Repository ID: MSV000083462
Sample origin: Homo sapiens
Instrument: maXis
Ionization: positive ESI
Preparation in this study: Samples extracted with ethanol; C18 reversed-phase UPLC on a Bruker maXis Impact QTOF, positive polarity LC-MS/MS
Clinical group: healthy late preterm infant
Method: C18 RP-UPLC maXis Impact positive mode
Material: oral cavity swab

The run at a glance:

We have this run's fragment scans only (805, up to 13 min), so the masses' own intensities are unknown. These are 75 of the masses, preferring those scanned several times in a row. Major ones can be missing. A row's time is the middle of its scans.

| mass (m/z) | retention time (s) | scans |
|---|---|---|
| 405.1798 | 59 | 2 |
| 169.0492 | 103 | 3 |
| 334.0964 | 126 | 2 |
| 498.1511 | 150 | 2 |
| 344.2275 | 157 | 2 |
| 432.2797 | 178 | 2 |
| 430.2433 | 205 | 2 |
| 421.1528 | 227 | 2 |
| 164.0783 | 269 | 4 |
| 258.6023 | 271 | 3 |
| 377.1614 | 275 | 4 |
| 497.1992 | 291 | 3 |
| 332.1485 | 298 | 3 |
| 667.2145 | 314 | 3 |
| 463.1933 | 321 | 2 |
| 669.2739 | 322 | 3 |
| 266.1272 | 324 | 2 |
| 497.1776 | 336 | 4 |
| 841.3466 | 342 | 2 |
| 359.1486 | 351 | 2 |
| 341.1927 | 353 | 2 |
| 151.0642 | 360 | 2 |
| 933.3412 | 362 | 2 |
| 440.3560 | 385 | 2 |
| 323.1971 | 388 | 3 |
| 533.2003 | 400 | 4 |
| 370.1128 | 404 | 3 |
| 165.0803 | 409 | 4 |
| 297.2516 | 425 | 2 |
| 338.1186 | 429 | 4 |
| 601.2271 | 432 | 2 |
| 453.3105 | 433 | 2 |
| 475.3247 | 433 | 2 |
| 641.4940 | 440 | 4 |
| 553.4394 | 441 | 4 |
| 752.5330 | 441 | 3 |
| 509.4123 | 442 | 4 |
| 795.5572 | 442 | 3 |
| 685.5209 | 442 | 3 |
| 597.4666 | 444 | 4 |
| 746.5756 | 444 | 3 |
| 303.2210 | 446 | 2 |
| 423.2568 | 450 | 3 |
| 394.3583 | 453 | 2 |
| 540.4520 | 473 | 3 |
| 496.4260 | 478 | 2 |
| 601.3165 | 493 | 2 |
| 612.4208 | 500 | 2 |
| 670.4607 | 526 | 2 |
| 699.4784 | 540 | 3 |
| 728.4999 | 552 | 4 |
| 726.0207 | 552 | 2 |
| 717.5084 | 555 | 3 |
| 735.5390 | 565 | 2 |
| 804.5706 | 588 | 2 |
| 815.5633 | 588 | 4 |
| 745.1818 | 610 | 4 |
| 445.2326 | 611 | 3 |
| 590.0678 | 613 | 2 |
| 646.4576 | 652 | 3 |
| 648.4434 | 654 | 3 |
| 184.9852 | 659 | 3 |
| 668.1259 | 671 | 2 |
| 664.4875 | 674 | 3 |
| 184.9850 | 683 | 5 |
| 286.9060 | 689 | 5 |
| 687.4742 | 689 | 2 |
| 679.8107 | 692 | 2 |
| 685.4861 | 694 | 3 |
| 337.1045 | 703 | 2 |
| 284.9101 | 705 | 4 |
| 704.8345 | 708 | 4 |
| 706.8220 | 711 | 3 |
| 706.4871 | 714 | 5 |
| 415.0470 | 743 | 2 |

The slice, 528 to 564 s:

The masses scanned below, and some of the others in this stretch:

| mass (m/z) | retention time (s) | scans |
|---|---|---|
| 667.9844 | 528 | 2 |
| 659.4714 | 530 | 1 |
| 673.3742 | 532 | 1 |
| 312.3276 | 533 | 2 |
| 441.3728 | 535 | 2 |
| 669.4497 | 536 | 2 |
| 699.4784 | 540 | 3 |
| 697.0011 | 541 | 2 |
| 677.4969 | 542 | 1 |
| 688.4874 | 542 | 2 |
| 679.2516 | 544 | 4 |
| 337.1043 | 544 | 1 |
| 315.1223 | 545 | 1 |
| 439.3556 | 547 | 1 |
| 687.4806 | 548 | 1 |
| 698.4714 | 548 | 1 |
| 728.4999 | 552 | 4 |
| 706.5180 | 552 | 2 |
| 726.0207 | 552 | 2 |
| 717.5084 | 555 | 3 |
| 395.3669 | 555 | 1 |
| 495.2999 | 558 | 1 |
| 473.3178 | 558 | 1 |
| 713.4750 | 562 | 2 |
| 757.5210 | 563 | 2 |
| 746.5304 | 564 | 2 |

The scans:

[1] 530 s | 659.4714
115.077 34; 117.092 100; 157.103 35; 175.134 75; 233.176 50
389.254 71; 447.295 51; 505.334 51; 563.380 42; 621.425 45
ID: Candidate ion formulas, none certain: C36H67O10+ 0.33. Small ions: 115.077 C6H11O2+.

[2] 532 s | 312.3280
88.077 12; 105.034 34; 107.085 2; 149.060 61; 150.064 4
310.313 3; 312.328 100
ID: Composition C20H42NO+; not identified further. This scan alone may not settle the call.

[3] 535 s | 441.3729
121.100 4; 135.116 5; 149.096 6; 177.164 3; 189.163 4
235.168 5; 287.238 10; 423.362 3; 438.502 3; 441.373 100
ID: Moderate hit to 11-oxo-alpha-amyrin, CC1CCC2(C)CCC3(C)C(=CC(=O)C4C5(C)CCC(O)C(C)(C)C5CCC43C)C2C1C; C30H48O2 as [M+H]+. The formula is firmer than the structure. (Lipids and lipid-like molecules / Prenol lipids).
Fragment ions: 441.373 C30H49O2+ (precursor) | 423.362 C30H47O+ loss of H2O | 287.238 C20H31O+ | 235.168 C15H23O2+ | 189.163 C14H21+ | 177.164 C13H21+ | 149.096 C10H13O+ | 135.116 C10H15+ | 121.100 C9H13+

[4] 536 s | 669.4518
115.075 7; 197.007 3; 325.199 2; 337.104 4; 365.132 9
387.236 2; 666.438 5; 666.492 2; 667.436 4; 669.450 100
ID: Ion formula probably C35H67NaO8P+. This ion alone may not settle the call.

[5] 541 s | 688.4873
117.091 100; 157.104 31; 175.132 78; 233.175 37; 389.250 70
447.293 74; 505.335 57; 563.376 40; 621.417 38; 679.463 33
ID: Candidate ion formulas, none certain: C37H71NO8P+ 0.12.

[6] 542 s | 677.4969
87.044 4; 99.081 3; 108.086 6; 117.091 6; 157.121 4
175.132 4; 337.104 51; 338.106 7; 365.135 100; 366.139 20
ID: Candidate ion formulas, none certain: C38H70NaO8+ 0.17.

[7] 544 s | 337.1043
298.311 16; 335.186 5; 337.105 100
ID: Ion formula probably C18H18NaO5+. This scan alone may not settle the call.

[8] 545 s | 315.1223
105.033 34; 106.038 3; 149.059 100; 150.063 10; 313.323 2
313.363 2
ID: Likely Diethylene glycol dibenzoate, O=C(OCCOCCOC(=O)c1ccccc1)c1ccccc1 or a close isomer (C18H18O5, [M+H]+). Estimated probability 0.89.
Possible structures for C18H18O5 [M+H]+ (probability): Diethylene glycol dibenzoate, O=C(OCCOCCOC(=O)c1ccccc1)c1ccccc1 (42%) | something else (58%)
Fragment ions: 149.059 C9H9O2+ | 105.033 C7H5O+

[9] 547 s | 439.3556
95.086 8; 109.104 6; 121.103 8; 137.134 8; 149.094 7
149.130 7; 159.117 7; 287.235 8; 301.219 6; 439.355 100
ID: Ion formula probably C30H47O2+. Estimated probability 0.65.
Fragment ions: 439.355 C30H47O2+ (precursor) | 301.219 C20H29O2+ | 287.235 C20H31O+ | 159.117 C12H15+ | 137.134 C10H17+ | 121.103 C9H13+ | 95.086 C7H11+

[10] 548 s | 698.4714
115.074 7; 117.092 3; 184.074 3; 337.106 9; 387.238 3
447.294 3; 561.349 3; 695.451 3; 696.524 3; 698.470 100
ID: Tentatively the lipid PC 30:4 (C38H68NO8P, [M+H]+). This scan alone may not settle the call. Estimated probability 0.65.
Fragment ions: 698.470 C38H69NO8P+ (precursor) | 184.074 C5H15NO4P+ | 117.092 C6H13O2+ | 115.074 C6H11O2+

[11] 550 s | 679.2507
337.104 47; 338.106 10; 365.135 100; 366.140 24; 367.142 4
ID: Candidate ion formulas, none certain: C29H43O18+ 0.09.

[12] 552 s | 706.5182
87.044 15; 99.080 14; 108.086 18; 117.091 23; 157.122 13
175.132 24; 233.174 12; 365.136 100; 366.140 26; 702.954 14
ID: Ion formula probably C41H73NO6P+. This ion alone may not settle the call.

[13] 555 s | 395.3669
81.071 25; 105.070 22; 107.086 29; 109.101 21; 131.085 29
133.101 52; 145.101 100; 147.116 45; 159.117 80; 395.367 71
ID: Ion formula probably C29H47+. Estimated probability 0.88. Class: Steroids and steroid derivatives.
Possible structures (probability): Ikshusterol, CCC(CCC(C)C1CCC2C3C(O)C=C4CC(O)CCC4(C)C3CCC12C)C(C)C as [M+H-2H2O]+ (19%) | Stigmast-4-ene-3,6-diol, CCC(CCC(C)C1CCC2C3CC(O)C4=CC(O)CCC4(C)C3CCC12C)C(C)C as [M+H-2H2O]+ (4%) | CCC(CCC(C)C1CCC2C3C=CC4=CC=CCC4(C)C3CCC12C)C(C)C as [M+H]+ (4%) | something else (73%)
Fragment ions: 395.367 C29H47+ (precursor) | 159.117 C12H15+ | 147.116 C11H15+ | 145.101 C11H13+ | 133.101 C10H13+ | 131.085 C10H11+ | 109.101 C8H13+ | 107.086 C8H11+ | 105.070 C8H9+ | 81.071 C6H9+

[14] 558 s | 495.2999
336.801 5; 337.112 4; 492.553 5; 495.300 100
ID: Composition C29H45NaO3P+; not identified further. This ion alone may not settle the call.

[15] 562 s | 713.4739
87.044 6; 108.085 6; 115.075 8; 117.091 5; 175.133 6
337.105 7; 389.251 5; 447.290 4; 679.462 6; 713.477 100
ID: Small ions: 87.044 C4H7O2+.

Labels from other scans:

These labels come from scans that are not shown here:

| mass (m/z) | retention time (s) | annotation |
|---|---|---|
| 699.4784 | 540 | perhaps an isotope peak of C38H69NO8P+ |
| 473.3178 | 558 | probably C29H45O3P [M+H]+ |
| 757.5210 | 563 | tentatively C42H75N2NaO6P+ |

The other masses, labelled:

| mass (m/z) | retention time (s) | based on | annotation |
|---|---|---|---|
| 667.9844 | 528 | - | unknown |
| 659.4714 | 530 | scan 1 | unknown |
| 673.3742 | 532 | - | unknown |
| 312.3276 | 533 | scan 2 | probably C20H42NO+ |
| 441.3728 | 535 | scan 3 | tentatively 11-oxo-alpha-amyrin or an isomer, C30H48O2 [M+H]+ |
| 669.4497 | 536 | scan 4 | tentatively C35H67NaO8P+ |
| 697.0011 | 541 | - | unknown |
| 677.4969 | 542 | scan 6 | unknown |
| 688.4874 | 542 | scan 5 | unknown |
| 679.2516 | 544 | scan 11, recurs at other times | unknown (perhaps background, or a peak's tail) |
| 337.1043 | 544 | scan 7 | tentatively C18H18NaO5+ |
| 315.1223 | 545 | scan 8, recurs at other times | likely Diethylene glycol dibenzoate or an isomer, C18H18O5 [M+H]+, usually a lab contaminant (perhaps background, or a peak's tail) |
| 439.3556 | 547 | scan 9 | tentatively C30H47O2+ |
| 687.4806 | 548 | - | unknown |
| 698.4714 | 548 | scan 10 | tentatively PC 30:4, C38H68NO8P [M+H]+ |
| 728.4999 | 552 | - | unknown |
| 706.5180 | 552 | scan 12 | tentatively C41H73NO6P+ |
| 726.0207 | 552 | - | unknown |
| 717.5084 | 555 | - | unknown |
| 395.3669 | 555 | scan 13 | tentatively C29H47+ |
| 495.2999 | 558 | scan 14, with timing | probably [M+Na]+ of the molecule that gives 473.3178 (C29H45O3P) |
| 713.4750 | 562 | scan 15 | unknown |
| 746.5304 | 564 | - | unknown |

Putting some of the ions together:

- At 558 s, 2 masses probably come from one molecule, C29H45O3P: 473.3178 [M+H]+ and 495.2999 [M+Na]+.